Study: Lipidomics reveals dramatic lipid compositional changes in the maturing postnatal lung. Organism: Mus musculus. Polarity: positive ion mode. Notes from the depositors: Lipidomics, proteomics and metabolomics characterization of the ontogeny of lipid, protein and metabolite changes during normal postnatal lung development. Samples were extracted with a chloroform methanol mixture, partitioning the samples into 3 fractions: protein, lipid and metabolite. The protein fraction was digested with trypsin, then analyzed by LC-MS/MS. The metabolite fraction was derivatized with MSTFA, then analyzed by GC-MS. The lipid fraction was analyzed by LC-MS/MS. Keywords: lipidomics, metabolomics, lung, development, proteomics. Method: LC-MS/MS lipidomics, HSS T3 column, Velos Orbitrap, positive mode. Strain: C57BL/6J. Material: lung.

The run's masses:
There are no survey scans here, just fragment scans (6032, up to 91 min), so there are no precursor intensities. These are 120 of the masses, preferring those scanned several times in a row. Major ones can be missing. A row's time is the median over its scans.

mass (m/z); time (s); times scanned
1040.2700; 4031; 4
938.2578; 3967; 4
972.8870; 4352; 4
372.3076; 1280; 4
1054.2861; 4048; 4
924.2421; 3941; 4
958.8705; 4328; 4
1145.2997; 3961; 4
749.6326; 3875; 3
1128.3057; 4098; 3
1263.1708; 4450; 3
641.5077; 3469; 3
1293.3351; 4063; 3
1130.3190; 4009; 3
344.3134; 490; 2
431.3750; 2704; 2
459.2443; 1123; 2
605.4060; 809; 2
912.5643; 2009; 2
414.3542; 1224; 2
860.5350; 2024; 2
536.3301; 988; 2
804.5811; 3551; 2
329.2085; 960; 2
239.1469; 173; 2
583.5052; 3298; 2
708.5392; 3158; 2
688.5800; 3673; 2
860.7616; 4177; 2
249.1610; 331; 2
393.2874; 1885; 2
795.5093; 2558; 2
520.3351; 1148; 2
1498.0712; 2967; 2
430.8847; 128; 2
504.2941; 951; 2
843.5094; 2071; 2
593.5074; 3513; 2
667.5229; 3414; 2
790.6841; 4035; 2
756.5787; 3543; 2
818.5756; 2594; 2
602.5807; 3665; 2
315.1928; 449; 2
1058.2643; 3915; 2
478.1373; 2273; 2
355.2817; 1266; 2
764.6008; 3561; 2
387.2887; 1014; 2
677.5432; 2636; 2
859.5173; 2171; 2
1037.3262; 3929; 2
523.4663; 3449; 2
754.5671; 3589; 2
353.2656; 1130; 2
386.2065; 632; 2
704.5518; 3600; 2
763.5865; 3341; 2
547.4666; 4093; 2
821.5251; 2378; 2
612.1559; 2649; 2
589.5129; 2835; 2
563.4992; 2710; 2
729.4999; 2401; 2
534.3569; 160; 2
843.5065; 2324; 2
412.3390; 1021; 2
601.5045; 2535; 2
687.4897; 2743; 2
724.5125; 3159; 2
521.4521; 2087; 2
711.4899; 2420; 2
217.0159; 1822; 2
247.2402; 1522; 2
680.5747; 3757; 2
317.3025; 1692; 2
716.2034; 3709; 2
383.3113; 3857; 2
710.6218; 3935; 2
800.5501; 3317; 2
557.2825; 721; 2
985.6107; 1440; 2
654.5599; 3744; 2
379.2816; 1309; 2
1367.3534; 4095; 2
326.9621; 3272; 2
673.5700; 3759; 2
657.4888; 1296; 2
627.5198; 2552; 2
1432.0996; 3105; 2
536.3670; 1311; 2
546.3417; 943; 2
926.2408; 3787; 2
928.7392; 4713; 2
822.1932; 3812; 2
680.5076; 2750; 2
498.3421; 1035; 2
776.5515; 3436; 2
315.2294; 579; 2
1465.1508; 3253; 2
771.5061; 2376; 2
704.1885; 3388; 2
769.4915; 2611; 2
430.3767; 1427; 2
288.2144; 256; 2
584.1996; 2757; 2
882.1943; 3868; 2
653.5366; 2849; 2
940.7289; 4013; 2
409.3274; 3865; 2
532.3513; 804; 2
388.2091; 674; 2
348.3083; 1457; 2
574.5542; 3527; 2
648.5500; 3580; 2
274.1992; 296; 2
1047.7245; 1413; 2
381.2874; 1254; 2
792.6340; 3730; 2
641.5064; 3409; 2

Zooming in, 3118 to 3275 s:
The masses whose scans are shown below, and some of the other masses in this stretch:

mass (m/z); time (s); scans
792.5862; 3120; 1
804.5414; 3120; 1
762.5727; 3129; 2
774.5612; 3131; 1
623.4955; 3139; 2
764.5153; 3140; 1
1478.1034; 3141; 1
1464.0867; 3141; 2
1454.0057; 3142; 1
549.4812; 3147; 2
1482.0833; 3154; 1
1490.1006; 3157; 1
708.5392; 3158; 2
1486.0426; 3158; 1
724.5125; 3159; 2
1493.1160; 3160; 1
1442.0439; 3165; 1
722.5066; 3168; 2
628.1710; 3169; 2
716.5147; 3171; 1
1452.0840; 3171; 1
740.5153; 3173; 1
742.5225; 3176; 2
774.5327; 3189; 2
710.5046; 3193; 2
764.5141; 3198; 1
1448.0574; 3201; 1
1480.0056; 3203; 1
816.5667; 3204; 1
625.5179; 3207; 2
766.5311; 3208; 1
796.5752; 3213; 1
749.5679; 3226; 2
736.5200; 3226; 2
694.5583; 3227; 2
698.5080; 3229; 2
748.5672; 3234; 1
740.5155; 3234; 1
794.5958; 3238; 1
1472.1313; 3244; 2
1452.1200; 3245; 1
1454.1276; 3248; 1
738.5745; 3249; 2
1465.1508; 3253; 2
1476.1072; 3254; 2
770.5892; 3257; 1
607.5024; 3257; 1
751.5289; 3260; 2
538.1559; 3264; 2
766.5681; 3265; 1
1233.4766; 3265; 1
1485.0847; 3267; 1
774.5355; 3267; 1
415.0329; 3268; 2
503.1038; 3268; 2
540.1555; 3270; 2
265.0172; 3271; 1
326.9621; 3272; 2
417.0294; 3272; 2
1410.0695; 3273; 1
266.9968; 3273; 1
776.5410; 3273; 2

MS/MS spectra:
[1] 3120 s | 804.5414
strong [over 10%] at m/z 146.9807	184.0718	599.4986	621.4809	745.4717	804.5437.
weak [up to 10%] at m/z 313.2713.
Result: Ion C44H80NNaO8P+, likely [M+Na]+ of C44H80NO8P; structure open. Class: Glycerophospholipids.
Peak assignments:
- 804.5437 = C44H80NNaO8P+ precursor
- 745.4717 = C41H71NaO8P+ (loss of C3H9N)
- 146.9807 = C2H5NaO4P+

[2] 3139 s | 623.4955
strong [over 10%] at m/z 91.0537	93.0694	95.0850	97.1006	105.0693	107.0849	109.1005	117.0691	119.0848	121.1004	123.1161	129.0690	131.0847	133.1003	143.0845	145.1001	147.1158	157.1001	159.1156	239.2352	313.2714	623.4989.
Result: The ion is C41H67O4+. Class: Glycerolipids.
Peak assignments:
- 623.4989 = C41H67O4+ precursor
- 313.2714 = C19H37O3+
- 239.2352 = C16H31O+
- 159.1156 = C12H15+
- 157.1001 = C12H13+
- 147.1158 = C11H15+
- 145.1001 = C11H13+
- 143.0845 = C11H11+
- 133.1003 = C10H13+
- 131.0847 = C10H11+
- 129.0690 = C10H9+
- 123.1161 = C9H15+
- 121.1004 = C9H13+
- 119.0848 = C9H11+
- 117.0691 = C9H9+
- 109.1005 = C8H13+
- 107.0849 = C8H11+
- 105.0693 = C8H9+
- 97.1006 = C7H13+
- 95.0850 = C7H11+
- 93.0694 = C7H9+
- 91.0537 = C7H7+

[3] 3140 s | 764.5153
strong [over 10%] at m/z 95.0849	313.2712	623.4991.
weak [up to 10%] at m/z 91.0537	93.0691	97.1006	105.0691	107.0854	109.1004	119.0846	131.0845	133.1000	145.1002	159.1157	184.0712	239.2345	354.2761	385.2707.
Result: Fragments are those of a phosphatidylethanolamine. Mass fits PE 38:6, C43H74NO8P, as [M+H]+. Sum composition; the individual chains are not resolved.
Peak assignments:
- 623.4991 = C41H67O4+
- 354.2761 = C24H36NO+
- 313.2712 = C19H37O3+
- 239.2345 = C16H31O+
- 159.1157 = C12H15+
- 145.1002 = C11H13+
- 131.0845 = C10H11+
- 119.0846 = C9H11+
- 109.1004 = C8H13+
- 105.0691 = C8H9+
- 95.0849 = C7H11+
- 93.0691 = C7H9+
- 91.0537 = C7H7+

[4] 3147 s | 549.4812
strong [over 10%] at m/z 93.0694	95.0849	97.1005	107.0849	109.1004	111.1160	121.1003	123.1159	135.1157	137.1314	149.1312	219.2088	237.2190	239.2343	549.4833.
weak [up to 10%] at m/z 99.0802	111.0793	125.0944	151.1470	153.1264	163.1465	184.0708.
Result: Ion C35H65O4+, likely [M+H-H2O]+ of C35H66O5; structure open. Class: Glycerolipids.
Peak assignments:
- 549.4833 = C35H65O4+ precursor
- 237.2190 = C16H29O+
- 219.2088 = C16H27+
- 163.1465 = C12H19+
- 153.1264 = C10H17O+
- 151.1470 = C11H19+
- 149.1312 = C11H17+
- 137.1314 = C10H17+
- 135.1157 = C10H15+
- 123.1159 = C9H15+
- 121.1003 = C9H13+
- 111.1160 = C8H15+
- 111.0793 = C7H11O+
- 109.1004 = C8H13+
- 107.0849 = C8H11+
- 99.0802 = C6H11O+
- 97.1005 = C7H13+
- 95.0849 = C7H11+
- 93.0694 = C7H9+

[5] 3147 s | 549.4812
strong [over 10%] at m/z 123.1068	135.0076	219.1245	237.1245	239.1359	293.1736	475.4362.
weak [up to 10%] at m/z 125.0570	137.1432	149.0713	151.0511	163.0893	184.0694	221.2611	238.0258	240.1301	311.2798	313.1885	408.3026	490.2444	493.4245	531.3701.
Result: The ion is C35H65O4+. A better scan would help confirm this.

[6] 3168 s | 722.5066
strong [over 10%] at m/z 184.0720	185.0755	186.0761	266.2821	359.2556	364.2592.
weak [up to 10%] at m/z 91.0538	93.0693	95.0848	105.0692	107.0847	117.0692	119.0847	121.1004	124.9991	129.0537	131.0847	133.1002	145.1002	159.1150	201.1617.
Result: The ion is C41H73NO7P+.
Peak assignments:
- 364.2592 = C18H39NO4P+
- 359.2556 = C23H35O3+
- 266.2821 = C18H36N+
- 184.0720 = C5H15NO4P+
- 131.0847 = C10H11+
- 129.0537 = C6H9O3+
- 119.0847 = C9H11+
- 95.0848 = C7H11+
- 93.0693 = C7H9+
- 91.0538 = C7H7+

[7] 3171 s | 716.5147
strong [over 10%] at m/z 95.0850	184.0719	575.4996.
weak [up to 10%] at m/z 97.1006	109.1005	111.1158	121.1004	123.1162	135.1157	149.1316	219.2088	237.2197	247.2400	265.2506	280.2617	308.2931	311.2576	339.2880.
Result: The ion is C39H75NO8P+. Class: Glycerophospholipids.
Peak assignments:
- 575.4996 = C37H67O4+
- 265.2506 = C18H33O+
- 237.2197 = C16H29O+
- 184.0719 = C5H15NO4P+
- 149.1316 = C11H17+
- 135.1157 = C10H15+
- 123.1162 = C9H15+
- 121.1004 = C9H13+
- 109.1005 = C8H13+
- 97.1006 = C7H13+
- 95.0850 = C7H11+

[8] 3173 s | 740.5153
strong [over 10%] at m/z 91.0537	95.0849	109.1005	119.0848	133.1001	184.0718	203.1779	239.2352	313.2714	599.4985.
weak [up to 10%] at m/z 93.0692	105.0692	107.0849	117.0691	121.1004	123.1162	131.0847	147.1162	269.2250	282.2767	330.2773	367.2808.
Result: The ion is C41H75NO8P+. Class: Glycerophospholipids.
Peak assignments:
- 599.4985 = C39H67O4+
- 367.2808 = C22H39O4+
- 330.2773 = C22H36NO+
- 313.2714 = C19H37O3+
- 282.2767 = C18H36NO+
- 269.2250 = C20H29+
- 239.2352 = C16H31O+
- 203.1779 = C15H23+
- 184.0718 = C5H15NO4P+
- 147.1162 = C11H15+
- 133.1001 = C10H13+
- 131.0847 = C10H11+
- 123.1162 = C9H15+
- 121.1004 = C9H13+
- 119.0848 = C9H11+
- 117.0691 = C9H9+
- 109.1005 = C8H13+
- 107.0849 = C8H11+
- 105.0692 = C8H9+
- 95.0849 = C7H11+
- 93.0692 = C7H9+
- 91.0537 = C7H7+

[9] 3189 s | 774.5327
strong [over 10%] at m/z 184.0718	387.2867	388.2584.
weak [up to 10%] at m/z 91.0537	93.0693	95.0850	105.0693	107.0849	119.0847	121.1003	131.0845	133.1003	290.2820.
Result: The ion is C45H77NO7P+.
Peak assignments:
- 388.2584 = C20H39NO4P+
- 387.2867 = C25H39O3+
- 290.2820 = C20H36N+
- 184.0718 = C5H15NO4P+
- 95.0850 = C7H11+
- 93.0693 = C7H9+

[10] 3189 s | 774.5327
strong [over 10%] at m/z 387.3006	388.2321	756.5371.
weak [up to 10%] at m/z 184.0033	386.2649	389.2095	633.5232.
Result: The ion is C45H77NO7P+. A better scan would help confirm this.

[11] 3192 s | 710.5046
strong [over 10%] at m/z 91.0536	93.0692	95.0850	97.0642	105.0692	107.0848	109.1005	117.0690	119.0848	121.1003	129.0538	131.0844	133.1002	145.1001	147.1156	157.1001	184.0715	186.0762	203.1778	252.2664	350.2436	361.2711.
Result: [M+H]+ of PC O-32:5, C40H72NO7P (rule-based lipid annotation). Sum composition; the individual chains are not resolved.
Peak assignments:
- 361.2711 = C23H37O3+
- 350.2436 = C17H37NO4P+
- 252.2664 = C17H34N+
- 203.1778 = C15H23+
- 184.0715 = C5H15NO4P+
- 157.1001 = C12H13+
- 147.1156 = C11H15+
- 145.1001 = C11H13+
- 133.1002 = C10H13+
- 131.0844 = C10H11+
- 129.0538 = C6H9O3+
- 121.1003 = C9H13+
- 119.0848 = C9H11+
- 117.0690 = C9H9+
- 109.1005 = C8H13+
- 107.0848 = C8H11+
- 105.0692 = C8H9+
- 97.0642 = C6H9O+
- 95.0850 = C7H11+
- 93.0692 = C7H9+
- 91.0536 = C7H7+

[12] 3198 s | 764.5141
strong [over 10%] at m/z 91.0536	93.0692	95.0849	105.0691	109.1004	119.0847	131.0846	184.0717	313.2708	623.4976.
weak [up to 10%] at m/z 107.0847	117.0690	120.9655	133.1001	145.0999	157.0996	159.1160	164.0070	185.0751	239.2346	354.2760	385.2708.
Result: The ion is C43H75NO8P+. Class: Glycerophospholipids.
Peak assignments:
- 385.2708 = C25H37O3+
- 354.2760 = C24H36NO+
- 313.2708 = C19H37O3+
- 239.2346 = C16H31O+
- 184.0717 = C5H15NO4P+
- 159.1160 = C12H15+
- 157.0996 = C12H13+
- 145.0999 = C11H13+
- 133.1001 = C10H13+
- 131.0846 = C10H11+
- 119.0847 = C9H11+
- 117.0690 = C9H9+
- 109.1004 = C8H13+
- 107.0847 = C8H11+
- 105.0691 = C8H9+
- 95.0849 = C7H11+
- 93.0692 = C7H9+
- 91.0536 = C7H7+

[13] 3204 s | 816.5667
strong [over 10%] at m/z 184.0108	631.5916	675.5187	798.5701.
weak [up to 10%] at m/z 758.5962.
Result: Best ion formula, uncertain: C44H83NO10P+.

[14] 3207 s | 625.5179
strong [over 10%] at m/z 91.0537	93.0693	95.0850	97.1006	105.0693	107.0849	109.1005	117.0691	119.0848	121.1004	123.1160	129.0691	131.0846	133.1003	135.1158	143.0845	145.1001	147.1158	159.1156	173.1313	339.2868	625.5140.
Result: By mass alone: 173.1313 C13H17+, 159.1156 C12H15+, 147.1158 C11H15+, 145.1001 C11H13+, 143.0845 C11H11+, 135.1158 C10H15+, 133.1003 C10H13+, 131.0846 C10H11+, 129.0691 C10H9+, 123.1160 C9H15+, 121.1004 C9H13+, 119.0848 C9H11+, 117.0691 C9H9+, 109.1005 C8H13+, 107.0849 C8H11+, 105.0693 C8H9+, 97.1006 C7H13+, 95.0850 C7H11+, 93.0693 C7H9+, 91.0537 C7H7+. Often a marker: 91.0537 (benzyl or tropylium); isomers are possible. No confident formula. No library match.

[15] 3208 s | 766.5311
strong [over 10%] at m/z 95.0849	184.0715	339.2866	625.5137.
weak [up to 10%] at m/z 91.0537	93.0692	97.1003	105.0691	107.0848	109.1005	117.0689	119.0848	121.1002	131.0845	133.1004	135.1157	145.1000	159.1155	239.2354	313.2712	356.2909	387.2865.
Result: The ion is C43H77NO8P+. Class: Glycerophospholipids.
Peak assignments:
- 625.5137 = C41H69O4+
- 339.2866 = C21H39O3+
- 313.2712 = C19H37O3+
- 239.2354 = C16H31O+
- 184.0715 = C5H15NO4P+
- 145.1000 = C11H13+
- 135.1157 = C10H15+
- 133.1004 = C10H13+
- 131.0845 = C10H11+
- 121.1002 = C9H13+
- 119.0848 = C9H11+
- 117.0689 = C9H9+
- 109.1005 = C8H13+
- 105.0691 = C8H9+
- 95.0849 = C7H11+
- 91.0537 = C7H7+

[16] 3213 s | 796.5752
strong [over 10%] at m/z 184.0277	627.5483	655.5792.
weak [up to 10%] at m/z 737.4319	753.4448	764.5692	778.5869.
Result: Best ion formula, uncertain: C45H83NO8P+. A better scan would help confirm this.
Peak assignments:
- 184.0277 = C8H9O3P+•

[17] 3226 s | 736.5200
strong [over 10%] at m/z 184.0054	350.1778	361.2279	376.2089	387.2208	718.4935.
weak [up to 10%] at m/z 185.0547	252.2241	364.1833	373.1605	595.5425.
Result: The ion is C42H75NO7P+. Class: Glycerophospholipids. A better scan would help confirm this.
Peak assignments:
- 595.5425 = C41H71O2+

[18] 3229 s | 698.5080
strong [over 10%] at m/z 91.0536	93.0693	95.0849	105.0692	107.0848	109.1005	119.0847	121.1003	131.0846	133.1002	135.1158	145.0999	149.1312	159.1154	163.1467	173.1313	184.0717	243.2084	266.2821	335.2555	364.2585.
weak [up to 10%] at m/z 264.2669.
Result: The ion is C39H73NO7P+. Class: Glycerophospholipids.
Peak assignments:
- 364.2585 = C18H39NO4P+
- 335.2555 = C21H35O3+
- 266.2821 = C18H36N+
- 264.2669 = C18H34N+
- 243.2084 = C18H27+
- 184.0717 = C5H15NO4P+
- 173.1313 = C13H17+
- 163.1467 = C12H19+
- 159.1154 = C12H15+
- 149.1312 = C11H17+
- 145.0999 = C11H13+
- 135.1158 = C10H15+
- 133.1002 = C10H13+
- 131.0846 = C10H11+
- 121.1003 = C9H13+
- 119.0847 = C9H11+
- 109.1005 = C8H13+
- 107.0848 = C8H11+
- 105.0692 = C8H9+
- 95.0849 = C7H11+
- 93.0693 = C7H9+
- 91.0536 = C7H7+

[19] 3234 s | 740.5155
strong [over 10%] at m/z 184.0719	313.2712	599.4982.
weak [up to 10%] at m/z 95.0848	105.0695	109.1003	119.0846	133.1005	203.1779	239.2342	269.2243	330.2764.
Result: The ion is C41H75NO8P+. Class: Glycerophospholipids.
Peak assignments:
- 599.4982 = C39H67O4+
- 330.2764 = C22H36NO+
- 313.2712 = C19H37O3+
- 203.1779 = C15H23+
- 184.0719 = C5H15NO4P+
- 119.0846 = C9H11+
- 95.0848 = C7H11+

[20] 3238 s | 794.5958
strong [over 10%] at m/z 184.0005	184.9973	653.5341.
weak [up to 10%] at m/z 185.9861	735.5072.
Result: Best ion formula, uncertain: C46H85NO7P+. A better scan would help confirm this.

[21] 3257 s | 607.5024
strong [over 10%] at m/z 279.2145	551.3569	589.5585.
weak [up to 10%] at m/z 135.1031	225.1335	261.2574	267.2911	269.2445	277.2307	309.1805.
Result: Best ion formula, uncertain: C41H67O3+. Some main peaks are unassigned, so the spectrum may be mixed.

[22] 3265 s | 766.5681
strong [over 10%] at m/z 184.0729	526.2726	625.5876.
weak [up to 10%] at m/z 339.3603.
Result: [M+H]+ of PC O-36:5, C44H80NO7P (rule-based lipid annotation). Sum composition; the individual chains are not resolved.
Peak assignments:
- 625.5876 = C43H77O2+
- 184.0729 = C5H15NO4P+

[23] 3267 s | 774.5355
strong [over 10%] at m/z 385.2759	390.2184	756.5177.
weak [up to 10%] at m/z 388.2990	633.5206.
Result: A weak lead: PE O-40:8, C45H76NO7P, [M+H]+.
Peak assignments:
- 633.5206 = C43H69O3+
- 390.2184 = C29H28N+

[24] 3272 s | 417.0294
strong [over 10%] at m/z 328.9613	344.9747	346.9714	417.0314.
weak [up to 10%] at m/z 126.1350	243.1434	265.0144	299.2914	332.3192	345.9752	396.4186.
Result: Reads as inorganic or metal-containing ion.

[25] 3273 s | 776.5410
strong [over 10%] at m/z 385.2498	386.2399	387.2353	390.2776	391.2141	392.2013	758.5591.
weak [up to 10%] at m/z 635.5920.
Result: Best ion formula, uncertain: C45H77NO7P+. The selected precursor is its M+2 isotope peak.

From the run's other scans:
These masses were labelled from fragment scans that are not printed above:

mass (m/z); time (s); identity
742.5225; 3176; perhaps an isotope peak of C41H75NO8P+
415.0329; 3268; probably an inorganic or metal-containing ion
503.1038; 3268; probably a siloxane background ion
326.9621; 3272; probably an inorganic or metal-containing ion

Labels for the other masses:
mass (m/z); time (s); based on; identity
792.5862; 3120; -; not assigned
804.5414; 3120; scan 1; probably C44H80NO8P [M+Na]+
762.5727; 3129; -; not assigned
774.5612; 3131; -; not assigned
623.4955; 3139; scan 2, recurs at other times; C41H67O4+ (perhaps background, or a peak's tail)
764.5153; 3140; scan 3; PE 38:6, C43H74NO8P [M+H]+
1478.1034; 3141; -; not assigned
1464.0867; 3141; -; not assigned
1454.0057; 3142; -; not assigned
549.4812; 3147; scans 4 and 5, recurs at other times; probably C35H66O5 [M+H-H2O]+ (perhaps background, or a peak's tail)
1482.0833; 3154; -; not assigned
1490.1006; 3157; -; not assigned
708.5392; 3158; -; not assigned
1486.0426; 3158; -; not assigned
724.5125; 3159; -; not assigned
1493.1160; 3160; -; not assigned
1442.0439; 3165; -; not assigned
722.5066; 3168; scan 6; C41H73NO7P+
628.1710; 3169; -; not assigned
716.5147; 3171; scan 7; C39H75NO8P+
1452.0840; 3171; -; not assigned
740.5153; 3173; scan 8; C41H75NO8P+
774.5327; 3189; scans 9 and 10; C45H77NO7P+
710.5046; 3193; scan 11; PC O-32:5, C40H72NO7P [M+H]+
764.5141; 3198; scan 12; C43H75NO8P+
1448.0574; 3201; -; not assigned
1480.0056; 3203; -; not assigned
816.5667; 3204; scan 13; tentatively C44H83NO10P+
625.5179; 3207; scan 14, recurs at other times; not assigned (perhaps background, or a peak's tail)
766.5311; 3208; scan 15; C43H77NO8P+
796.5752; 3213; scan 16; tentatively C45H83NO8P+
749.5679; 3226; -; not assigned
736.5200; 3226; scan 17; probably C42H75NO7P+
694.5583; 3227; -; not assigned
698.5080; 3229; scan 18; C39H73NO7P+
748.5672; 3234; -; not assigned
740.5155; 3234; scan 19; C41H75NO8P+
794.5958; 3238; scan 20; tentatively C46H85NO7P+
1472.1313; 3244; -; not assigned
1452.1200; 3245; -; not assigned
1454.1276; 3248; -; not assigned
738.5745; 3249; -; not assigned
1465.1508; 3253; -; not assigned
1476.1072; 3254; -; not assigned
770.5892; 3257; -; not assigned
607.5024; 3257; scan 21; tentatively C41H67O3+ (the spectrum may be mixed)
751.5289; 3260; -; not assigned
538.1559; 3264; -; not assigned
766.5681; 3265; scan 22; PC O-36:5, C44H80NO7P [M+H]+
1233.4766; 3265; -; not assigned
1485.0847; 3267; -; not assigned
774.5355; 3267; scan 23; tentatively PE O-40:8, C45H76NO7P [M+H]+
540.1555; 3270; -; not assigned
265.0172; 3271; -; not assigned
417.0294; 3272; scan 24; probably an inorganic or metal-containing ion
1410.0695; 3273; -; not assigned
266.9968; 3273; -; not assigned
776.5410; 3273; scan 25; perhaps an isotope peak of C45H77NO7P+